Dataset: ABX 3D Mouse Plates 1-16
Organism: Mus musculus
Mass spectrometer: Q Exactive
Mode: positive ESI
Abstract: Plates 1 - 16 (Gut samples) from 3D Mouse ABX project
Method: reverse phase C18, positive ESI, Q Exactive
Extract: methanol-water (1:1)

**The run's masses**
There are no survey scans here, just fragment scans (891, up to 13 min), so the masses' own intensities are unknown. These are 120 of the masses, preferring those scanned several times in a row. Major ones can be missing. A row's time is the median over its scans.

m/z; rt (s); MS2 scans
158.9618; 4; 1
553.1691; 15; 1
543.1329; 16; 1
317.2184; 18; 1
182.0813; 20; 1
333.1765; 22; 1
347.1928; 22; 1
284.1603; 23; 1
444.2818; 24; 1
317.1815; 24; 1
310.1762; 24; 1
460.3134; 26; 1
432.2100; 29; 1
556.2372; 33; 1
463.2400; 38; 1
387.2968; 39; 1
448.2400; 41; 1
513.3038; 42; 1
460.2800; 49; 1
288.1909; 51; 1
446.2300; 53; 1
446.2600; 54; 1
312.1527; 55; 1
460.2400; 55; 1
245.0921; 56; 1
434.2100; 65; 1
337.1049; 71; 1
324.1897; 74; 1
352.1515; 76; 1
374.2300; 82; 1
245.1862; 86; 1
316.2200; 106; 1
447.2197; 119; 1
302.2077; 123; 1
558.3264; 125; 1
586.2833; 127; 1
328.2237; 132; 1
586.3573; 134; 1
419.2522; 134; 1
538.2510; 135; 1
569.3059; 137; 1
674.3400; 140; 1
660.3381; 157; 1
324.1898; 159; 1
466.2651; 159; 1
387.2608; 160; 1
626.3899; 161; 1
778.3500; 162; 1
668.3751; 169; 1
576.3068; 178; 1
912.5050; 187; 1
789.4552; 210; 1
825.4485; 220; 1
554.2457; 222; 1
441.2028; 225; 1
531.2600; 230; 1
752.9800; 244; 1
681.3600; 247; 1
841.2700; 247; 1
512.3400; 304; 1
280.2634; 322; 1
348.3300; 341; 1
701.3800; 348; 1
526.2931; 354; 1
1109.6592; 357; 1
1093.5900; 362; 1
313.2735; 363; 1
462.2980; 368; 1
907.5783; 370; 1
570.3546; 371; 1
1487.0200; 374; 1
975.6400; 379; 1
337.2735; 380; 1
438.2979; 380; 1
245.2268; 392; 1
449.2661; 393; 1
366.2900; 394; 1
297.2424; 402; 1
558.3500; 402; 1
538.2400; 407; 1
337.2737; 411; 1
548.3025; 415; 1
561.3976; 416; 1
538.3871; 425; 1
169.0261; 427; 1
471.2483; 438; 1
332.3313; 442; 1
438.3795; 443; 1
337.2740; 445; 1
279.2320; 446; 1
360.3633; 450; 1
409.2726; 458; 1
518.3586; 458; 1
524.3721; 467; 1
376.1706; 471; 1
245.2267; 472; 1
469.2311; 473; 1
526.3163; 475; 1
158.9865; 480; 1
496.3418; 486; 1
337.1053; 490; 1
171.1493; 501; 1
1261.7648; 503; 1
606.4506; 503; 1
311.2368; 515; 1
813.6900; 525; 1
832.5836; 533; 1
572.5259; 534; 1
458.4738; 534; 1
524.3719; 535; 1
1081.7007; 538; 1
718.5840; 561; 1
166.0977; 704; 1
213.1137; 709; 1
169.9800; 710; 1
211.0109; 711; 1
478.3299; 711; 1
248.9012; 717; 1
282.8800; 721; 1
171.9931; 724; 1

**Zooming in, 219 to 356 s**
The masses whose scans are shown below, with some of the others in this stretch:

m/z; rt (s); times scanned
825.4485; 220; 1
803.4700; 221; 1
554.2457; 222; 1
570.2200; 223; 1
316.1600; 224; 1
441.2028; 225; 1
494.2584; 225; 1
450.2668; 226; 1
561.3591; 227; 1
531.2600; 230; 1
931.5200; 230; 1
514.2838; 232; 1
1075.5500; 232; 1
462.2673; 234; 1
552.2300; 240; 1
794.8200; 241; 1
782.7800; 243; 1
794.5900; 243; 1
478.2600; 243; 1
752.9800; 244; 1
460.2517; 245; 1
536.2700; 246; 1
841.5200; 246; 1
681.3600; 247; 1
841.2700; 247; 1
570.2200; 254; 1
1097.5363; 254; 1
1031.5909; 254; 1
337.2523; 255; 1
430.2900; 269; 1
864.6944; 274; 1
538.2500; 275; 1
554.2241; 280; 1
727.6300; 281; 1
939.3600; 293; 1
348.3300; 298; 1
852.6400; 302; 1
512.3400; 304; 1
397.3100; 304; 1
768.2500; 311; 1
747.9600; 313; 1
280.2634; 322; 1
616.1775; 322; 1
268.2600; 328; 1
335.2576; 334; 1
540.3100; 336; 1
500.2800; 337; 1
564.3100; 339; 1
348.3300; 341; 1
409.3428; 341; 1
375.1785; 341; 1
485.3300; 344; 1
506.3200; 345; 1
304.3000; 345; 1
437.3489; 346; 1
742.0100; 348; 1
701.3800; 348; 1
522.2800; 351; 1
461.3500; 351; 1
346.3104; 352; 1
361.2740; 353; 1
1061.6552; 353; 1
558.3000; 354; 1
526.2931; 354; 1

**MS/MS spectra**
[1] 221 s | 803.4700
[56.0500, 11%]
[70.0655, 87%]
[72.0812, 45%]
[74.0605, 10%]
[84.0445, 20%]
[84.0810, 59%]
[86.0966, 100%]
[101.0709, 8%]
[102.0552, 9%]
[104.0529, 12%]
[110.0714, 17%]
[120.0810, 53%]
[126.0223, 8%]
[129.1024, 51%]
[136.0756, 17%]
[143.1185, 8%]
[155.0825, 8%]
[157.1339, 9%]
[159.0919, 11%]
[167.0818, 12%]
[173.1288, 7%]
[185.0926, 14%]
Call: Low-mass fragments fit 120.0810 C8H10N+, 86.0966 C5H12N+, 84.0810 C5H10N+, 72.0812 C4H10N+, 70.0655 C4H8N+. Possible markers: 120.0810 (phenylalanine immonium), 86.0966 (leucine or isoleucine immonium), 84.0810 (lysine or pipecolate immonium).

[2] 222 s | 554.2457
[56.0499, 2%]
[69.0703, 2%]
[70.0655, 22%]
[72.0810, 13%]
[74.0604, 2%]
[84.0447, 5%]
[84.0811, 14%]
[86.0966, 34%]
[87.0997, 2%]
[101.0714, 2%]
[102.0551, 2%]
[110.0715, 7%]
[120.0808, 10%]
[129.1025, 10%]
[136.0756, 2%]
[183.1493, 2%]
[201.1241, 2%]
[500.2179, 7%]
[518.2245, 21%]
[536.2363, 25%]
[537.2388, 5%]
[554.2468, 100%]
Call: Mass differences fit H2O to 536.2363, 2 H2O to 518.2245. Low-mass fragments fit 120.0808 C8H10N+, 86.0966 C5H12N+, 84.0811 C5H10N+, 72.0810 C4H10N+, 70.0655 C4H8N+. Possible markers: 120.0808 (phenylalanine immonium), 86.0966 (leucine or isoleucine immonium), 84.0811 (lysine or pipecolate immonium). Tentative formulas, best first: C24H36N5O10+, score 0.24.

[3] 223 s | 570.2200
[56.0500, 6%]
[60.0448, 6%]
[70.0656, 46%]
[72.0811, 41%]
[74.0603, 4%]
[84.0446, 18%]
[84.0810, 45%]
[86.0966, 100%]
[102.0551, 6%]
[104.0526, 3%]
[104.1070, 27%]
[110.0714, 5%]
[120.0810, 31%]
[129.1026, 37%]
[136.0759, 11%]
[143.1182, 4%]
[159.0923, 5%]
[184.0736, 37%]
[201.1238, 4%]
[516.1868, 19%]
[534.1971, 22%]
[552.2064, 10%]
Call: Low-mass fragments fit 120.0810 C8H10N+, 86.0966 C5H12N+, 84.0810 C5H10N+, 72.0811 C4H10N+, 70.0656 C4H8N+. Possible markers: 120.0810 (phenylalanine immonium), 84.0810 (lysine or pipecolate immonium), 70.0656 (proline immonium).

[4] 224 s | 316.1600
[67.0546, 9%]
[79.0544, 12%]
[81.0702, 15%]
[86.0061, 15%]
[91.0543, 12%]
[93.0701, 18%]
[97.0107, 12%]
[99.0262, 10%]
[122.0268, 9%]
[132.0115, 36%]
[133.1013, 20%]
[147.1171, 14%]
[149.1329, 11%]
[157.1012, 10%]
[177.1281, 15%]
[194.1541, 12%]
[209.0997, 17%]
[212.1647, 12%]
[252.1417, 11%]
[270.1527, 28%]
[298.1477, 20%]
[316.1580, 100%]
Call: Tentative composition C15H26NO4S+.

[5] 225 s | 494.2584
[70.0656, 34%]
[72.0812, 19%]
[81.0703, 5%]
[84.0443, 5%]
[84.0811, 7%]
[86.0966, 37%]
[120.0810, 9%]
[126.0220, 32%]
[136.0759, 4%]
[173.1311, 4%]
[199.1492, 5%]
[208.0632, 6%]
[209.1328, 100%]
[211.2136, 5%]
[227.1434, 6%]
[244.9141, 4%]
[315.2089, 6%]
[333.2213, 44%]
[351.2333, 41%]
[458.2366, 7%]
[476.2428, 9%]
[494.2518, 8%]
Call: Tentative composition C26H40NO6S+. Class: Steroids and steroid derivatives.

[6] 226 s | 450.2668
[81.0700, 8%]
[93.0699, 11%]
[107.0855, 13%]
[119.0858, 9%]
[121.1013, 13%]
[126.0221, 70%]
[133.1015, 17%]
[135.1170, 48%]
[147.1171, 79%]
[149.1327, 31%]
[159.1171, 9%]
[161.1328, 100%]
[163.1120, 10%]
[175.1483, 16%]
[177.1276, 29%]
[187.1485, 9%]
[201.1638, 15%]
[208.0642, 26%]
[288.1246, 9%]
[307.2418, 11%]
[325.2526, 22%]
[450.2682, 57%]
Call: [M+H-2H2O]+ of C25H43NO6S; a weak lead is CC(CC(=O)NCCS(=O)(=O)O)C1CCC2C3C(O)CC4CC(O)CCC4(C)C3CCC12C or something close to it. Class: Steroids and steroid derivatives.

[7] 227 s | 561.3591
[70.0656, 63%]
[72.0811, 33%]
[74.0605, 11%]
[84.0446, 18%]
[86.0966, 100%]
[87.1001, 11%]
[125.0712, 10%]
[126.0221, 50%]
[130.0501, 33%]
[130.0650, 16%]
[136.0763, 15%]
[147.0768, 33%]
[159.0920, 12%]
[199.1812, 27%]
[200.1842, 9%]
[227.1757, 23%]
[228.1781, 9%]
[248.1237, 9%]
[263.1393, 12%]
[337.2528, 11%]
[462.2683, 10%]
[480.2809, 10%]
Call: Low-mass fragments fit 147.0768 C5H11N2O3+, 130.0501 C5H8NO3+, 86.0966 C5H12N+, 72.0811 C4H10N+, 70.0656 C4H8N+. Possible markers: 86.0966 (leucine or isoleucine immonium), 70.0656 (proline immonium).

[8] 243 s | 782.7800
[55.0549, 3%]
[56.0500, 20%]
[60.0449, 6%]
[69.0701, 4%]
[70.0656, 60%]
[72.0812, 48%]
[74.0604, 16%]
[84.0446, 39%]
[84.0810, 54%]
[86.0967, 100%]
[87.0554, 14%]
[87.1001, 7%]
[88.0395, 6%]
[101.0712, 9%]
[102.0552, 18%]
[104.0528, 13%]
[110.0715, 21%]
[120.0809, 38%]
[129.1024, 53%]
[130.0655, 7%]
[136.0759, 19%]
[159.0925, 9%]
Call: Low-mass fragments fit 86.0967 C5H12N+, 84.0810 C5H10N+, 84.0446 C4H6NO+, 72.0812 C4H10N+, 70.0656 C4H8N+. Possible markers: 86.0967 (leucine or isoleucine immonium), 84.0810 (lysine or pipecolate immonium), 84.0446 (glutamate or glutamine fragment).

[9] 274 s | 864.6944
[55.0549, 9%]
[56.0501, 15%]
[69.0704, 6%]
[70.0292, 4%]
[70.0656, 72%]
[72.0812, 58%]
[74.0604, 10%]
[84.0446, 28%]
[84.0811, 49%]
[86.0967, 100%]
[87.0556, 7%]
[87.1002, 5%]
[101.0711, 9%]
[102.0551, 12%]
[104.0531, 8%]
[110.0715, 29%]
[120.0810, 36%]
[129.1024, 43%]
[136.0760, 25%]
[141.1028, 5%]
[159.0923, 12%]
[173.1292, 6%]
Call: Low-mass fragments fit 120.0810 C8H10N+, 86.0967 C5H12N+, 84.0811 C5H10N+, 72.0812 C4H10N+, 70.0656 C4H8N+. Possible markers: 120.0810 (phenylalanine immonium), 86.0967 (leucine or isoleucine immonium), 84.0811 (lysine or pipecolate immonium).

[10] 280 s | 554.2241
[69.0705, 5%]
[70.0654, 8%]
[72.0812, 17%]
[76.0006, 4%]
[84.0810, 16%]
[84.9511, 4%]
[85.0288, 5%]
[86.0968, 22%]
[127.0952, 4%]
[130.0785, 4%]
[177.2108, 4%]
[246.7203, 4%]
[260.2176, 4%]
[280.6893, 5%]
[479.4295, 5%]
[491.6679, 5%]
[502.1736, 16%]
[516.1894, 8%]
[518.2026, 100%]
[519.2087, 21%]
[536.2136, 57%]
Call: Ion C26H36NO12+; neutral C26H35NO12, RDBE 10; structure open.

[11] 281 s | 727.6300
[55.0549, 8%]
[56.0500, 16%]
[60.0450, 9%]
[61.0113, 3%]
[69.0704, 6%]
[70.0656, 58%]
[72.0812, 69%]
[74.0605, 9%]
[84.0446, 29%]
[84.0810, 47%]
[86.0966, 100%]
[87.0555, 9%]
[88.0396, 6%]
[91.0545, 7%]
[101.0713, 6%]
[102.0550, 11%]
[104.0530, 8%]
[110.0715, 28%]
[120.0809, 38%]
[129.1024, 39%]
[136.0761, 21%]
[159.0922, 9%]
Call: Low-mass fragments fit 120.0809 C8H10N+, 86.0966 C5H12N+, 84.0810 C5H10N+, 72.0812 C4H10N+, 70.0656 C4H8N+. Possible markers: 120.0809 (phenylalanine immonium), 86.0966 (leucine or isoleucine immonium), 84.0810 (lysine or pipecolate immonium).

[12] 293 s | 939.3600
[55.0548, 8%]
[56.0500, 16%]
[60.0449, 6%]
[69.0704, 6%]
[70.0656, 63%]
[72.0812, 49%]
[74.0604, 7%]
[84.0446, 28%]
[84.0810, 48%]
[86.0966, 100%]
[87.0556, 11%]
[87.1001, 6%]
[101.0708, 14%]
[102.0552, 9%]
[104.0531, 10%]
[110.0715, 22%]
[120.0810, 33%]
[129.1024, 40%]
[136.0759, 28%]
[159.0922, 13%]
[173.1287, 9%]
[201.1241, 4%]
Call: Low-mass fragments fit 120.0810 C8H10N+, 86.0966 C5H12N+, 84.0810 C5H10N+, 72.0812 C4H10N+, 70.0656 C4H8N+. Possible markers: 120.0810 (phenylalanine immonium), 86.0966 (leucine or isoleucine immonium), 84.0810 (lysine or pipecolate immonium).

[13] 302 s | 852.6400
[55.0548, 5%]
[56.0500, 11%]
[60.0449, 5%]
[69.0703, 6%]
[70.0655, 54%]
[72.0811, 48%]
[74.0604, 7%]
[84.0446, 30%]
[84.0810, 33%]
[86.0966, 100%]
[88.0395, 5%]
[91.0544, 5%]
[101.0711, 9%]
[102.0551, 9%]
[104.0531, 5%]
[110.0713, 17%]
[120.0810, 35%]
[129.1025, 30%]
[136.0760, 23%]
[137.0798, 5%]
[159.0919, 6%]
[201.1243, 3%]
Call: Low-mass fragments fit 120.0810 C8H10N+, 86.0966 C5H12N+, 84.0810 C5H10N+, 72.0811 C4H10N+, 70.0655 C4H8N+. Possible markers: 120.0810 (phenylalanine immonium), 86.0966 (leucine or isoleucine immonium), 84.0810 (lysine or pipecolate immonium).

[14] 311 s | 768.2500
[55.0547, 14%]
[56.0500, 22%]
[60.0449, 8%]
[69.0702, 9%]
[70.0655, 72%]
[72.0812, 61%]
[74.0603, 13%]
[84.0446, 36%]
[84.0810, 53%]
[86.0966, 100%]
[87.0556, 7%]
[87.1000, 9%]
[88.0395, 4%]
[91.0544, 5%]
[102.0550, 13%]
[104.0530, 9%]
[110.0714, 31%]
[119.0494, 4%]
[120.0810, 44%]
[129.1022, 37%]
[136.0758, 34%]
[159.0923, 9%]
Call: Low-mass fragments fit 120.0810 C8H10N+, 86.0966 C5H12N+, 84.0810 C5H10N+, 72.0812 C4H10N+, 70.0655 C4H8N+. Possible markers: 120.0810 (phenylalanine immonium), 86.0966 (leucine or isoleucine immonium), 84.0810 (lysine or pipecolate immonium).

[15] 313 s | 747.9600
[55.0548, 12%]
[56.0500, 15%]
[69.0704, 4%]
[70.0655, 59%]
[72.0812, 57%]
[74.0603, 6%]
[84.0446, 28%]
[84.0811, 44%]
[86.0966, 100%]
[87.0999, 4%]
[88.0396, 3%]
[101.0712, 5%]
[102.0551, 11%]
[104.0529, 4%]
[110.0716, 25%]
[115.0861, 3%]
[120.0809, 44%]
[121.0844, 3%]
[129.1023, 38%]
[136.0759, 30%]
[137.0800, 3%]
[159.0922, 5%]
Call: Low-mass fragments fit 120.0809 C8H10N+, 86.0966 C5H12N+, 84.0811 C5H10N+, 72.0812 C4H10N+, 70.0655 C4H8N+. Possible markers: 120.0809 (phenylalanine immonium), 86.0966 (leucine or isoleucine immonium), 84.0811 (lysine or pipecolate immonium).

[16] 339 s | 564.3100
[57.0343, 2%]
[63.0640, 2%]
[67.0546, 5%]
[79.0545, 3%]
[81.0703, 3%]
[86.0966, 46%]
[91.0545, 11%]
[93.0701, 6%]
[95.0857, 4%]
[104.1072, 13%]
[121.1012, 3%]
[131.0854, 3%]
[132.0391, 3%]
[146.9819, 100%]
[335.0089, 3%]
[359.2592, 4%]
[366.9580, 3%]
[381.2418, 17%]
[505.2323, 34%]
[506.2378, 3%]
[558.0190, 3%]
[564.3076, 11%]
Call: Assigned product ions: 505.2323 C25H39NaO7P+, 146.9819 C2H5NaO4P+, 104.1072 C5H14NO+, 86.0966 C5H12N+. Likely the lipid LPC 20:5 (C28H48NO7P, [M+Na]+).

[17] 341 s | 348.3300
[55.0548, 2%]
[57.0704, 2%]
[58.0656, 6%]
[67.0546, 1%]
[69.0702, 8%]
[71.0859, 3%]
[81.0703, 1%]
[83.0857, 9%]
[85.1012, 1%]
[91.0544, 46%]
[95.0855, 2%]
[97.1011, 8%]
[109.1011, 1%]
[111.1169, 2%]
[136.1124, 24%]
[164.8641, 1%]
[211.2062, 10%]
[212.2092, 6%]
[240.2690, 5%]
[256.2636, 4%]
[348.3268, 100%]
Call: Low-mass fragments fit 136.1124 C9H14N+, 97.1011 C7H13+, 91.0544 C7H7+, 83.0857 C6H11+, 69.0702 C5H9+. Possible markers: 91.0544 (benzyl or tropylium).

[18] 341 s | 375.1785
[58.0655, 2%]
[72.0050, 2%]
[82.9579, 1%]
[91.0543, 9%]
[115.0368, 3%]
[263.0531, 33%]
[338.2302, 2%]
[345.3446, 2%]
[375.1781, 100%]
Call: Tentative composition C19H28NaO6+.

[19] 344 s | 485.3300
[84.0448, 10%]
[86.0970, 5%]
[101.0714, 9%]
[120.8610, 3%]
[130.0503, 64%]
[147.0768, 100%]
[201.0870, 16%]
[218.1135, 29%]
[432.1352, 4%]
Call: Low-mass fragments fit 147.0768 C5H11N2O3+, 130.0503 C5H8NO3+, 101.0714 C4H9N2O+, 84.0448 C4H6NO+.

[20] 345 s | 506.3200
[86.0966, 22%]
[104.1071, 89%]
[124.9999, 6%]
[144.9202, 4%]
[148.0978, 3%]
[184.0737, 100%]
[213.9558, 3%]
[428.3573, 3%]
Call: Low-mass fragments fit 104.1071 C5H14NO+, 86.0966 C5H12N+. Possible markers: 104.1071 (choline). Tentative formulas, best first: C25H45N3NaO6+, score 0.23.

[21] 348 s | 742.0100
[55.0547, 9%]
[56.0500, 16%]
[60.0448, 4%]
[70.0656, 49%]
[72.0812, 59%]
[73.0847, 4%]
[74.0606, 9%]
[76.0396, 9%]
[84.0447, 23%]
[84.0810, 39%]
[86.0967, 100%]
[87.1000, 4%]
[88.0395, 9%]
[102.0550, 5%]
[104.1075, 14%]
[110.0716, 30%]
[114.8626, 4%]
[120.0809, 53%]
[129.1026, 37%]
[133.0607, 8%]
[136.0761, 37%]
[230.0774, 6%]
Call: Low-mass fragments fit 120.0809 C8H10N+, 86.0967 C5H12N+, 84.0810 C5H10N+, 72.0812 C4H10N+, 70.0656 C4H8N+. Possible markers: 120.0809 (phenylalanine immonium), 86.0967 (leucine or isoleucine immonium), 84.0810 (lysine or pipecolate immonium).

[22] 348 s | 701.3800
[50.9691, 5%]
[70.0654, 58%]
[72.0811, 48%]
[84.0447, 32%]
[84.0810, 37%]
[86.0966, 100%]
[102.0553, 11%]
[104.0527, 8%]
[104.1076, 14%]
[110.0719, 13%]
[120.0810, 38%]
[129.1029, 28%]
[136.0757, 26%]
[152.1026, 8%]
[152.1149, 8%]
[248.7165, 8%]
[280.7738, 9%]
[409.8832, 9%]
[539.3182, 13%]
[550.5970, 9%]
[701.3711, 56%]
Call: Low-mass fragments fit 120.0810 C8H10N+, 86.0966 C5H12N+, 84.0810 C5H10N+, 72.0811 C4H10N+, 70.0654 C4H8N+. Possible markers: 120.0810 (phenylalanine immonium), 86.0966 (leucine or isoleucine immonium), 84.0810 (lysine or pipecolate immonium).

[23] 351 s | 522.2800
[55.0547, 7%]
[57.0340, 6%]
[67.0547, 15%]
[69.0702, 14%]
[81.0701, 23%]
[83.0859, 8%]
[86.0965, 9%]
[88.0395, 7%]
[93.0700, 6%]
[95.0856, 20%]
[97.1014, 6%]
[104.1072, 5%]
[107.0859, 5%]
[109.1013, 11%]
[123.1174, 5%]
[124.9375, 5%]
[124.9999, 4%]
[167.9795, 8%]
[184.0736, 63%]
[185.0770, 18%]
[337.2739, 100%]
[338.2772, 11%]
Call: A weak lead: LPS 18:2, C24H44NO9P, [M+H]+.

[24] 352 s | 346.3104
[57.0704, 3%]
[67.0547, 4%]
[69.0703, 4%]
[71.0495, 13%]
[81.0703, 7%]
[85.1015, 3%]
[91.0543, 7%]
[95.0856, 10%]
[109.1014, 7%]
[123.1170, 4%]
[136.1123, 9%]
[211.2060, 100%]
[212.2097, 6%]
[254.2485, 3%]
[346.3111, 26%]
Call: Fragment formulas: 211.2060 C14H27O+, 71.0495 C4H7O+. Likely formula C23H40NO ([M]+, ion C23H40NO+). Class: Benzene and substituted derivatives.
Possible structures for C23H40NO [M]+ (probability): CCCCCCCCCCC(=O)CCC[N+](C)(C)Cc1ccccc1 (in silico): 17%; something else: 83%

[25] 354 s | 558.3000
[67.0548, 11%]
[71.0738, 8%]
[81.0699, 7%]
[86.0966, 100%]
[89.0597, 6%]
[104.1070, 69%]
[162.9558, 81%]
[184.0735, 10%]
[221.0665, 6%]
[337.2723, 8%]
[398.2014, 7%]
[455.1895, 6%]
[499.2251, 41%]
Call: Low-mass fragments fit 104.1070 C5H14NO+, 89.0597 C4H9O2+, 86.0966 C5H12N+, 81.0699 C6H9+, 67.0548 C5H7+. Possible markers: 104.1070 (choline).

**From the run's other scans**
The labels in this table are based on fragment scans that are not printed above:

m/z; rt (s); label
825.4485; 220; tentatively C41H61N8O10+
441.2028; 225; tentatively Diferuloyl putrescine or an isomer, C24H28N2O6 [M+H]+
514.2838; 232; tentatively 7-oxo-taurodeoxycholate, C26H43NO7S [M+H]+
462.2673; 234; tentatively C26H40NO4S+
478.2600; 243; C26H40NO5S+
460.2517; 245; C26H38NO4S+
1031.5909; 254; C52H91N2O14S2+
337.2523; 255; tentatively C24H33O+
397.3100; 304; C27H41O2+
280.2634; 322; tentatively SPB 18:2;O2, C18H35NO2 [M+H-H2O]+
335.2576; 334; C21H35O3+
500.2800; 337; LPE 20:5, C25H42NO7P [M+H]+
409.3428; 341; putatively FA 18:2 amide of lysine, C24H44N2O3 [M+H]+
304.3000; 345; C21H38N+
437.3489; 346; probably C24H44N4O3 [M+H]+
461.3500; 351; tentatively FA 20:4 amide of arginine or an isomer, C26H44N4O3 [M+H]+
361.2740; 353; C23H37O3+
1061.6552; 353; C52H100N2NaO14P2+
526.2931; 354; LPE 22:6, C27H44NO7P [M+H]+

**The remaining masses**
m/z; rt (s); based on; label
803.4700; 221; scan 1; unassigned
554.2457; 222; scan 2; unassigned
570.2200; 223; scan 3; unassigned
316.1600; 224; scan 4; tentatively C15H26NO4S+
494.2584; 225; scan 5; tentatively C26H40NO6S+
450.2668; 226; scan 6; tentatively CC(CC(=O)NCCS(=O)(=O)O)C1CCC2C3C(O)CC4CC(O)CCC4(C)C3CCC12C or an isomer, C25H43NO6S [M+H-2H2O]+
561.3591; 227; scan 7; unassigned
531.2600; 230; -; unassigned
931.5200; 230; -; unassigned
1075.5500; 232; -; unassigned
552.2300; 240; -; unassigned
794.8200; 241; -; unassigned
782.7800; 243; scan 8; unassigned
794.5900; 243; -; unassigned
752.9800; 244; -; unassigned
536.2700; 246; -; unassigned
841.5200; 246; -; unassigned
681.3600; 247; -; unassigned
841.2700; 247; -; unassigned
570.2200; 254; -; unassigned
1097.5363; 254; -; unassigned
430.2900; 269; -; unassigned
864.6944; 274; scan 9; unassigned
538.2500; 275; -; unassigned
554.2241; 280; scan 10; C26H36NO12+
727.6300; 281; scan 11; unassigned
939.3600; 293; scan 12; unassigned
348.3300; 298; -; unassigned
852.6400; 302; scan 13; unassigned
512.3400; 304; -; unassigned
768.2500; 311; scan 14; unassigned
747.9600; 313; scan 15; unassigned
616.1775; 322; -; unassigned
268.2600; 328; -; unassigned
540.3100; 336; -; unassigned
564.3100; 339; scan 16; likely LPC 20:5, C28H48NO7P [M+Na]+
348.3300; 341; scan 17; unassigned
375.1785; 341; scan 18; tentatively C19H28NaO6+
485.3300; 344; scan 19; unassigned
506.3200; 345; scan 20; unassigned
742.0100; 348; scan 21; unassigned
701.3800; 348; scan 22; unassigned
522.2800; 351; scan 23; tentatively LPS 18:2, C24H44NO9P [M+H]+
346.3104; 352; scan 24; probably C23H40NO [M]+
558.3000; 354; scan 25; unassigned